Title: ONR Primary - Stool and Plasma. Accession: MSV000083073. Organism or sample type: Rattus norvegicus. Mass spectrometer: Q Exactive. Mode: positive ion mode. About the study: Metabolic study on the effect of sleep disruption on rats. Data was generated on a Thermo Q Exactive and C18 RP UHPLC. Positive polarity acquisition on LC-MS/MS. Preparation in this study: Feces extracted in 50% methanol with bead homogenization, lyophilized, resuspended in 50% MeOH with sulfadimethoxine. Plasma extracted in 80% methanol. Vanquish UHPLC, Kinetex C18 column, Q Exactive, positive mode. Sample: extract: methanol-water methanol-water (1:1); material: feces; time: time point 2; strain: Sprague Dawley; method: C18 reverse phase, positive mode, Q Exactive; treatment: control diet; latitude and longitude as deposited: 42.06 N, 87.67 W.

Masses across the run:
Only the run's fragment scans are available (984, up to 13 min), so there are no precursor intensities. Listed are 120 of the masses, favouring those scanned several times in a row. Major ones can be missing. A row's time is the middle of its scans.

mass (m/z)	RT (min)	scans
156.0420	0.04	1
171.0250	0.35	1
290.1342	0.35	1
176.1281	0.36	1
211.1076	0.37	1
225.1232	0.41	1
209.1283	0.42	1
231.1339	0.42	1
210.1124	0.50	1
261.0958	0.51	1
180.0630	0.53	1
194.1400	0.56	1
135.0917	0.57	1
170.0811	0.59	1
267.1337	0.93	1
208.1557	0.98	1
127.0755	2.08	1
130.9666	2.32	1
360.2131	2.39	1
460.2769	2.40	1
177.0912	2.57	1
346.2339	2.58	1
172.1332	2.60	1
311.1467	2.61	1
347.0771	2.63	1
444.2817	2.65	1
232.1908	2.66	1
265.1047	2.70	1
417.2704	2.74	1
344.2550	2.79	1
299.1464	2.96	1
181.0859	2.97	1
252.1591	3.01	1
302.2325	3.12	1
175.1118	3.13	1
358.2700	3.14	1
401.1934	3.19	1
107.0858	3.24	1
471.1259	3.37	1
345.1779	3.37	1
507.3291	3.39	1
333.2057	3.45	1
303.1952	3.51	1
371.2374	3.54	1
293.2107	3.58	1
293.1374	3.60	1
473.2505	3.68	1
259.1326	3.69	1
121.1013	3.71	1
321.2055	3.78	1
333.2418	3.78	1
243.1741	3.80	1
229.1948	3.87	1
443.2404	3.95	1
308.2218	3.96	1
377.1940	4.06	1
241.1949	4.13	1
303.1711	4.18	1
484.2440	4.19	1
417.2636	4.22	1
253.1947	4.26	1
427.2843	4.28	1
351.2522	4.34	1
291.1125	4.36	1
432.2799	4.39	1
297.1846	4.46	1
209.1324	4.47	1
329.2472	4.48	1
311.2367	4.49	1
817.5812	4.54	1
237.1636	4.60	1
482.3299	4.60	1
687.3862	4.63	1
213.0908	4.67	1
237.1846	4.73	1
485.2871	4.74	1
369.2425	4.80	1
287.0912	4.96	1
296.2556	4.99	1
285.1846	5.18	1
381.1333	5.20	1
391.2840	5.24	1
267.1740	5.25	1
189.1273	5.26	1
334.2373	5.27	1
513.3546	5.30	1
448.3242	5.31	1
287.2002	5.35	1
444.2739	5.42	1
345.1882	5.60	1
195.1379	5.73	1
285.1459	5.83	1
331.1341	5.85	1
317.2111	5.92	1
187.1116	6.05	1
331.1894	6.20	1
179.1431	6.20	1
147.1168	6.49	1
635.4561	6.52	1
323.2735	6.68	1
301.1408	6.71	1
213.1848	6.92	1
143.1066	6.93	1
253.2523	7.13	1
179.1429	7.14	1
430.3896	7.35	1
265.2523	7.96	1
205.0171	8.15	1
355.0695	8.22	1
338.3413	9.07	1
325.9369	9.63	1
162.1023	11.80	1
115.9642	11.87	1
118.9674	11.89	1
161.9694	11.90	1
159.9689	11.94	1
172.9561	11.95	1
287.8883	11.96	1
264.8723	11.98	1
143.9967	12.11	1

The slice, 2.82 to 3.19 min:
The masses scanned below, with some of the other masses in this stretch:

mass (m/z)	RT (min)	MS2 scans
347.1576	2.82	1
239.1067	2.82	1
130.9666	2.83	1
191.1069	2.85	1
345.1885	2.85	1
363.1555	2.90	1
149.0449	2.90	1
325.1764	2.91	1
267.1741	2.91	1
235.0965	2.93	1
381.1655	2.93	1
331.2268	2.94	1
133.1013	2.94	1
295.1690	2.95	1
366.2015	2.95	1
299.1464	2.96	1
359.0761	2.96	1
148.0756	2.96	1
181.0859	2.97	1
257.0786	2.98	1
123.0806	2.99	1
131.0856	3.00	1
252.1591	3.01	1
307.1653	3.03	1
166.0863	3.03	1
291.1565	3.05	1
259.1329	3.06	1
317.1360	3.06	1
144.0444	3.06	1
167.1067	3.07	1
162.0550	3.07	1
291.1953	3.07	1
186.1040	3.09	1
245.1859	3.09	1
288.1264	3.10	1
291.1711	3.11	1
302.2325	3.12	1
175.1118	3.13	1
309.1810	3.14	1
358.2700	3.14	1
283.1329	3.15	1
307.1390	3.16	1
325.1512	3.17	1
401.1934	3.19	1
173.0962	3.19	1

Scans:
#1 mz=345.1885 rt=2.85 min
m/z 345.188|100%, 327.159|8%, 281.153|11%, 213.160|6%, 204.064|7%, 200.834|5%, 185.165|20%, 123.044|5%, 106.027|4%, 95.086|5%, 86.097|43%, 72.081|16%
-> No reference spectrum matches. No confident formula. Fragments with one fitting formula: 123.044 C7H7O2+, 95.086 C7H11+, 86.097 C5H12N+.

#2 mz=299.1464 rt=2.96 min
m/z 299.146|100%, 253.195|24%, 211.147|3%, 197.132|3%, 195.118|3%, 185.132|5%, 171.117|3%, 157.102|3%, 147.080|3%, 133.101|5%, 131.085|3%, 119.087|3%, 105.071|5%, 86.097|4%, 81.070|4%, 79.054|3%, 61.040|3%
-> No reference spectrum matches. No confident formula. Fragments with one fitting formula: 171.117 C13H15+, 157.102 C12H13+, 133.101 C10H13+, 131.085 C10H11+, 86.097 C5H12N+, 81.070 C6H9+, 79.054 C6H7+.

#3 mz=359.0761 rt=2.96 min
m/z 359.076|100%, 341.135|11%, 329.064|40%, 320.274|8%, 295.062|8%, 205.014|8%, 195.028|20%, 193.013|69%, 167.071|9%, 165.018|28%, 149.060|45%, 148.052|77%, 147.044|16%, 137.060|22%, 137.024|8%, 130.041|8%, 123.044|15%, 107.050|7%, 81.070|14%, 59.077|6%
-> C18H15O8+; most likely C18H14O8 as [M+H]+. No structure assigned. Likely class: Coumarinolignans.
Ranked candidates for C18H14O8 [M+H]+:
  O=c1ccc2cc3c(c(O)c2o1)OC(CO)C(c1ccc(O)c(O)c1)O3 (in silico) 0.06
  O=c1ccc2cc(O)c3c(c2o1)OC(CO)C(c1ccc(O)c(O)c1)O3 (in silico) 0.06
  not listed 0.88
Annotated peaks:
  81.070: C6H9+
  107.050: C7H7O+
  123.044: C7H7O2+
  130.041: C9H6O+•
  137.024: C7H5O3+
  137.060: C8H9O2+
  147.044: C9H7O2+
  148.052: C9H8O2+•
  149.060: C9H9O2+
  165.018: C8H5O4+
  193.013: C9H5O5+
  195.028: C9H7O5+
  359.076: C18H15O8+ (precursor)

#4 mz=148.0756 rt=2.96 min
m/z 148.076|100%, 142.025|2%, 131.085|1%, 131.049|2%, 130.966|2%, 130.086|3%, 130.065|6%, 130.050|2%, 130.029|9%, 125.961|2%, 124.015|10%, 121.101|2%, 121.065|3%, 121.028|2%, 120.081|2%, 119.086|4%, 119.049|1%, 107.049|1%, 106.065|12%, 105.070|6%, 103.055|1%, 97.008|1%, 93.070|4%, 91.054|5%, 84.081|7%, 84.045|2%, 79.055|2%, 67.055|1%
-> Composition C9H10NO+; not identified further.
Ranked candidates for C9H9NO [M+H]+:
  O=C1CCc2ccccc2N1 0.13
  2,3-dihydro-1H-quinolin-4-one, O=C1CCNc2ccccc21 0.04
  Indole-3-carbinol, OCc1c[nH]c2ccccc12 0.04
  not listed 0.79
Annotated peaks:
  67.055: C5H7+ loss of C4H3NO
  79.055: C6H7+ loss of C3H3NO
  84.045: C4H6NO+ loss of C5H4
  91.054: C7H7+ loss of C2H3NO
  93.070: C7H9+ loss of C2HNO
  103.055: C8H7+ loss of CH3NO
  105.070: C8H9+ loss of HNCO
  106.065: C7H8N+ loss of C2H2O
  107.049: C7H7O+ loss of C2H3N
  119.049: C8H7O+ loss of CH3N
  120.081: C8H10N+ loss of CO
  121.065: C8H9O+ loss of HCN
  130.065: C9H8N+ loss of H2O
  131.049: C9H7O+ loss of NH3
  148.076: C9H10NO+ (precursor)

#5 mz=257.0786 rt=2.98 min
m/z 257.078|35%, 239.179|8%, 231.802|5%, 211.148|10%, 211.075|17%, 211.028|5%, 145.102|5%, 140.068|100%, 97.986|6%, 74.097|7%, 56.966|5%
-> Tentative composition C13H14NaO4+. This ion alone may not settle the call. Some main peaks are unassigned, so the spectrum may be mixed.

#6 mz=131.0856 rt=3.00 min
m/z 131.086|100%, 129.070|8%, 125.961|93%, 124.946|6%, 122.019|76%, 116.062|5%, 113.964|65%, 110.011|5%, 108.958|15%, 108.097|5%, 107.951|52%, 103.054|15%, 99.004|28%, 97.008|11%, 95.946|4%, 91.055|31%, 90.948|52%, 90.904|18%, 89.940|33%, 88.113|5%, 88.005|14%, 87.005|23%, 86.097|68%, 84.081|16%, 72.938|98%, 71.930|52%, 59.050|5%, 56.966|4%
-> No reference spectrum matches. No confident formula. Neutral losses: C2H4 to 103.054. Fragments with one fitting formula: 129.070 C10H9+, 103.054 C8H7+, 91.055 C7H7+.

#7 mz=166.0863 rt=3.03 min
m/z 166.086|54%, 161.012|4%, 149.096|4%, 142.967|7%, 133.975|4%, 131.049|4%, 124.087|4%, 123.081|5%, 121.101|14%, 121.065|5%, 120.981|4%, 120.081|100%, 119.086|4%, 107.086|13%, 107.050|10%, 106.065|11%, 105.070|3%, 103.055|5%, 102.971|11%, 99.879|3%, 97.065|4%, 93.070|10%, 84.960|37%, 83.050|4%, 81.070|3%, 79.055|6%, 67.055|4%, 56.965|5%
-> Composition C9H12NO2+; not identified further.
Ranked candidates:
  Cinnamic acid, O=C(O)C=Cc1ccccc1 as [M+NH4]+ 0.26
  Phenylalanine, NC(Cc1ccccc1)C(=O)O as [M+H]+ 0.09
  not listed 0.65
Annotated peaks:
  67.055: C5H7+ loss of C4H5NO2
  79.055: C6H7+ loss of C3H5NO2
  83.050: C5H7O+ loss of C4H5NO
  93.070: C7H9+ loss of C2H3NO2
  103.055: C8H7+ loss of CH5NO2
  106.065: C7H8N+ loss of C2H4O2
  107.050: C7H7O+ loss of C2H5NO
  107.086: C8H11+ loss of CHNO2
  120.081: C8H10N+ loss of CH2O2
  121.065: C8H9O+ loss of CH3NO
  123.081: C8H11O+ loss of HNCO
  166.086: C9H12NO2+ (precursor)

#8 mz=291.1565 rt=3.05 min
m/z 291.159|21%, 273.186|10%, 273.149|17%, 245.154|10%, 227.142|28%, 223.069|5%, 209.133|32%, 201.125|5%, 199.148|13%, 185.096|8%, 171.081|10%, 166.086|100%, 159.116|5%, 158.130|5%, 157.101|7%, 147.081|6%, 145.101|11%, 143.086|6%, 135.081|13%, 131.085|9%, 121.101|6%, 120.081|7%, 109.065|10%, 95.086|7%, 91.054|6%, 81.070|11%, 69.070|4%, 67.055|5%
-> Tentative composition C17H23O4+.
Annotated peaks:
  69.070: C5H9+
  81.070: C6H9+
  91.054: C7H7+
  95.086: C7H11+
  109.065: C7H9O+
  121.101: C9H13+
  131.085: C10H11+
  135.081: C9H11O+
  143.086: C11H11+
  145.101: C11H13+
  147.081: C10H11O+
  157.101: C12H13+
  159.116: C12H15+
  171.081: C12H11O+
  185.096: C13H13O+
  199.148: C15H19+ loss of C2H4O4
  209.133: C16H17+
  227.142: C16H19O+ loss of CH2O2 + H2O
  245.154: C16H21O2+ loss of CH2O2
  273.149: C17H21O3+ loss of H2O
  291.159: C17H23O4+ (precursor)

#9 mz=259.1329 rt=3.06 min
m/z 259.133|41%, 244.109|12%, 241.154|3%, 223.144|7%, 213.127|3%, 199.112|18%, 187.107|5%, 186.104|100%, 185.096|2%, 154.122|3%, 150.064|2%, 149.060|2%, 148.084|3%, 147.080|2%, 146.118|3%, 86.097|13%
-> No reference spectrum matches. No confident formula. Neutral losses: C2H4O2 to 199.112. Fragments with one fitting formula: 86.097 C5H12N+.

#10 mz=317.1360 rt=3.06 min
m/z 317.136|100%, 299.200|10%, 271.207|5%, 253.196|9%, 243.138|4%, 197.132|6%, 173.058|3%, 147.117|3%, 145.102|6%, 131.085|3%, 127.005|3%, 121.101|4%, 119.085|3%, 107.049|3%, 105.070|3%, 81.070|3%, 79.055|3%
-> Tentative composition C16H22NaO5+. This scan alone may not settle the call.
Annotated peaks:
  79.055: C6H7+
  81.070: C6H9+
  105.070: C8H9+
  107.049: C7H7O+
  119.085: C9H11+
  121.101: C9H13+
  131.085: C10H11+
  145.102: C11H13+
  147.117: C11H15+
  173.058: C9H10NaO2+
  197.132: C15H17+
  243.138: C16H19O2+
  317.136: C16H22NaO5+ (precursor)

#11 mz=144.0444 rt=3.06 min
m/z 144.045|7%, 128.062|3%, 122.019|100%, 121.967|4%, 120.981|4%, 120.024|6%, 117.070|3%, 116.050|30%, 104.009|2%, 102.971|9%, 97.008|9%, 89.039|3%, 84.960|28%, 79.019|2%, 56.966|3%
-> Tentative composition C9H6NO+. This scan alone may not settle the call. Some main peaks are unassigned, so the spectrum may be mixed.

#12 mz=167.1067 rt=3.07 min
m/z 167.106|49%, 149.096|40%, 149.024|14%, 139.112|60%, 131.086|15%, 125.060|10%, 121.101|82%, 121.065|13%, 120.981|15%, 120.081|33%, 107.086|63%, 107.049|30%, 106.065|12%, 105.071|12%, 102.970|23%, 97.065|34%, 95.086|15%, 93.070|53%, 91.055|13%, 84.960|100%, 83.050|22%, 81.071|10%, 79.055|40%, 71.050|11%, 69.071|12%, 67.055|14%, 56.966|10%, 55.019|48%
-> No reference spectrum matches. No confident formula. Neutral losses: H2O to 149.096, CO to 139.112, CH2O2 to 121.101, C2H4O2 to 107.086. Fragments with one fitting formula: 139.112 C9H15O+, 125.060 C7H9O2+, 121.101 C9H13+, 121.065 C8H9O+, 120.081 C8H10N+, 107.086 C8H11+, 107.049 C7H7O+, 106.065 C7H8N+, 97.065 C6H9O+, 95.086 C7H11+, 93.070 C7H9+, 83.050 C5H7O+.

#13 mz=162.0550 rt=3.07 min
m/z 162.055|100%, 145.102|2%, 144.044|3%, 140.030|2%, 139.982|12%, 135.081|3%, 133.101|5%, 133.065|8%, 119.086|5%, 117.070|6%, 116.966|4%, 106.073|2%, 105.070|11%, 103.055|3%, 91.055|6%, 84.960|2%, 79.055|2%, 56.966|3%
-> Tentative composition C9H8NO2+.

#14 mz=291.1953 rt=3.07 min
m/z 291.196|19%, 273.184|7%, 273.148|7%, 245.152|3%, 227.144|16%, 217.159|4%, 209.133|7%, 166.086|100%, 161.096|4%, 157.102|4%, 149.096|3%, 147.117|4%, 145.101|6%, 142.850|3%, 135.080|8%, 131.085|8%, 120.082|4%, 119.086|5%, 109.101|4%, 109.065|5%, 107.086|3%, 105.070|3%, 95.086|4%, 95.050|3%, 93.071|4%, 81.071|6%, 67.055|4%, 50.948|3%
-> Composition C18H27O3+; not identified further. This scan alone may not settle the call. Some main peaks are unassigned, so the spectrum may be mixed.

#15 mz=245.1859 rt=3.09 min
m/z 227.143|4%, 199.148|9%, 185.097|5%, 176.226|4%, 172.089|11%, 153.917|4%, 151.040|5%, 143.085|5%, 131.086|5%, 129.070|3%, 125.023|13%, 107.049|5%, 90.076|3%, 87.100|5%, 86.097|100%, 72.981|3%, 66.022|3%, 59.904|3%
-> [M+H]+ of C12H24N2O3; a weak lead is Leucylleucine, CC(C)CC(N)C(=O)NC(CC(C)C)C(=O)O or something close to it. Likely class: Carboxylic acids and derivatives.
Ranked candidates for C12H24N2O3 [M+H]+:
  Leucylleucine, CC(C)CC(N)C(=O)NC(CC(C)C)C(=O)O 0.13
  H-Leu-Ile-OH, CCC(C)C(NC(=O)C(N)CC(C)C)C(=O)O 0.04
  not listed 0.83
Annotated peaks:
  86.097: C5H12N+
  107.049: C7H7O+
  125.023: C6H5O3+
  131.086: C10H11+

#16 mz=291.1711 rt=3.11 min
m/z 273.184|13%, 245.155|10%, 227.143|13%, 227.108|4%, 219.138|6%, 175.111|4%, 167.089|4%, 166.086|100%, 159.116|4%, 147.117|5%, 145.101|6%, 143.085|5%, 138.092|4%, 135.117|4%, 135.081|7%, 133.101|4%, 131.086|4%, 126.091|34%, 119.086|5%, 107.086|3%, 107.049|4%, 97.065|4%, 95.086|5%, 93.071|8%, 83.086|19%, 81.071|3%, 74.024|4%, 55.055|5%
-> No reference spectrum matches. Formula candidates: C16H23N2O3+, score 0.11. Fragments with one fitting formula: 145.101 C11H13+, 135.081 C9H11O+, 126.091 C7H12NO+, 119.086 C9H11+, 83.086 C6H11+.

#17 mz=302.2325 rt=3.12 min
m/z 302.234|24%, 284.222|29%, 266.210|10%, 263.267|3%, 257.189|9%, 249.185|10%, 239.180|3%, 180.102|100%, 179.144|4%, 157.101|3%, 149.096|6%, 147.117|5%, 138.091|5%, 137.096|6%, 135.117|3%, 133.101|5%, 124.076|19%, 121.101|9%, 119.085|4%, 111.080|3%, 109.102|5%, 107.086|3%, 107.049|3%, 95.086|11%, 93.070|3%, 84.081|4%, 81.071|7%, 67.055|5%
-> C16H32NO4+; most likely C16H31NO4 as [M+H]+. No structure assigned.

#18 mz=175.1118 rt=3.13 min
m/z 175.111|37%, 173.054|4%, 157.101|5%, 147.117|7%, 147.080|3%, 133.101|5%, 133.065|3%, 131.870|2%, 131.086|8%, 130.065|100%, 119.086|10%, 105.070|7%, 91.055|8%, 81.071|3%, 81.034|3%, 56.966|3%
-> Composition C12H15O+; not identified further. Some main peaks are unassigned, so the spectrum may be mixed.

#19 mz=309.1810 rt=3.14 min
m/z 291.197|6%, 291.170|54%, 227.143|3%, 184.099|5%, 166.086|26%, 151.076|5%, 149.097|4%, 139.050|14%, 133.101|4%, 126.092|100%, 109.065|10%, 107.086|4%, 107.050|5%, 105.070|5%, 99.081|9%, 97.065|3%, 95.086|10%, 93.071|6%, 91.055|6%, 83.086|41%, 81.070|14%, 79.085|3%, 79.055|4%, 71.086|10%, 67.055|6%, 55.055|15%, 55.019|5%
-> Tentative composition C16H25N2O4+. The call may need more than this one scan.
Annotated peaks:
  55.019: C3H3O+
  55.055: C4H7+
  67.055: C5H7+
  71.086: C5H11+
  81.070: C6H9+
  83.086: C6H11+
  91.055: C7H7+
  93.071: C7H9+
  95.086: C7H11+
  99.081: C6H11O+
  105.070: C8H9+
  107.050: C7H7O+
  107.086: C8H11+
  109.065: C7H9O+
  126.092: C7H12NO+
  139.050: C6H7N2O2+
  149.097: C10H13O+
  151.076: C9H11O2+
  166.086: C9H12NO2+

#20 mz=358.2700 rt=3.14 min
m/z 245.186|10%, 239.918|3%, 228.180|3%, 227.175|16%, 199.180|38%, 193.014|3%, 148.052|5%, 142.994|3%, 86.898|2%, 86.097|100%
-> C18H36N3O4+; most likely C18H35N3O4 as [M+H]+. No structure assigned.
Ranked candidates for C18H35N3O4 [M+H]+:
  Leu-leu-leu, CC(C)CC(N)C(=O)NC(CC(C)C)C(=O)NC(CC(C)C)C(=O)O 0.15
  Ile-Ile-Ile, CCC(C)C(N)C(=O)NC(C(=O)NC(C(=O)O)C(C)CC)C(C)CC 0.04
  not listed 0.81
Annotated peaks:
  86.097: C5H12N+
  148.052: C7H6N3O+
  199.180: C11H23N2O+
  227.175: C12H23N2O2+
  245.186: C12H25N2O3+

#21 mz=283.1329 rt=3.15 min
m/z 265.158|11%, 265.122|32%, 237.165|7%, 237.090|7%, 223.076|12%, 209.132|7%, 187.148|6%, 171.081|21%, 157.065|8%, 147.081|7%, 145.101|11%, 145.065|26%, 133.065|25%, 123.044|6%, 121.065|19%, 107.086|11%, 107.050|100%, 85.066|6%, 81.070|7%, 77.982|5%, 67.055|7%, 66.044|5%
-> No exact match. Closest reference: Enterodiol, OCC(Cc1cccc(O)c1)C(CO)Cc1cccc(O)c1 ([M+H-H2O]+ 285.1485), shifted by -2.0157 (-H2). (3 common, 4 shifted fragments) Ion formula C18H19O3+. The link is tentative.
Annotated peaks:
  107.050: C7H7O+
  121.065: C8H9O+
  133.065: C9H9O+
  145.065: C10H9O+
  147.081: C10H11O+
  157.065: C11H9O+
  171.081: C12H11O+
  265.122: C18H17O2+ loss of H2O

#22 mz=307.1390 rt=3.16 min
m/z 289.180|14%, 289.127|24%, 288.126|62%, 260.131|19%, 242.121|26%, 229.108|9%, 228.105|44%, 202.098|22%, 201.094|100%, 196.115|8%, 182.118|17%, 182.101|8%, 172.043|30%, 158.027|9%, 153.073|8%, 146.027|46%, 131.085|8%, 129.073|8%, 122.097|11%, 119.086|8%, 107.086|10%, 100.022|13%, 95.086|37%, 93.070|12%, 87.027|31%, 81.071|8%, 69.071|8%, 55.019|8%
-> C13H24NO5S+; most likely C13H23NO5S as [M+H]+. No structure assigned. Likely class: Carboxylic acids and derivatives. What was isolated is the M+1 isotope of that ion.

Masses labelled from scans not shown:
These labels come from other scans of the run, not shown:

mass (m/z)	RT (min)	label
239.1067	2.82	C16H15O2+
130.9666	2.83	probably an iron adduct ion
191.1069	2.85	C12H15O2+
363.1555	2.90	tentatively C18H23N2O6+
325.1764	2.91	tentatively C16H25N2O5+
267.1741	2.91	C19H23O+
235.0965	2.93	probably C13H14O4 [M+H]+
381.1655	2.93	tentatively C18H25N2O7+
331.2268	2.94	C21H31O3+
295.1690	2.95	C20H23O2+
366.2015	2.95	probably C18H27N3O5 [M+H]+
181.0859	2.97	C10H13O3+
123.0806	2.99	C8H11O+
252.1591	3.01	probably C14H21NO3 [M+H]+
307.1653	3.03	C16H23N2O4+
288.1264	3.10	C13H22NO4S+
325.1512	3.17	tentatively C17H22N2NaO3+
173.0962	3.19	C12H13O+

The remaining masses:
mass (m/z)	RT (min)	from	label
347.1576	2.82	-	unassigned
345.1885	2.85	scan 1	unassigned
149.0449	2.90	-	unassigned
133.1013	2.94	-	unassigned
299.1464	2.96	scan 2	unassigned
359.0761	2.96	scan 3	probably C18H14O8 [M+H]+
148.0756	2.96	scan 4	C9H10NO+
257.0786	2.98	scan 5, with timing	probably [M+Na]+ of the molecule that gives 235.0965 (C13H14O4)
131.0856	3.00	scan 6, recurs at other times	unassigned (perhaps background, or a peak's tail)
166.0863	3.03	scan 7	C9H12NO2+
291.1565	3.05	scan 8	tentatively C17H23O4+
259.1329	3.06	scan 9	unassigned
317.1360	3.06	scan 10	tentatively C16H22NaO5+
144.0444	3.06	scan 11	tentatively C9H6NO+ (the spectrum may be mixed)
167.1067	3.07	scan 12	unassigned
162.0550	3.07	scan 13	tentatively C9H8NO2+
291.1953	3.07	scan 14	probably C18H27O3+ (the spectrum may be mixed)
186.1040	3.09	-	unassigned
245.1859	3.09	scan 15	tentatively Leucylleucine or an isomer, C12H24N2O3 [M+H]+
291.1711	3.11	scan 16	unassigned
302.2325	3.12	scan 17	probably C16H31NO4 [M+H]+
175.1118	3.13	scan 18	probably C12H15O+ (the spectrum may be mixed)
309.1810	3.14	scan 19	tentatively C16H25N2O4+
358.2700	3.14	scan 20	probably C18H35N3O4 [M+H]+
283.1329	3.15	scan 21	C18H19O3+
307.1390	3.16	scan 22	perhaps an isotope peak of C13H24NO5S+
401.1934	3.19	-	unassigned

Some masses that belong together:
- At 2.93 min, 2 masses probably come from one molecule, C13H14O4: 235.0965 [M+H]+ and 257.0786 [M+Na]+.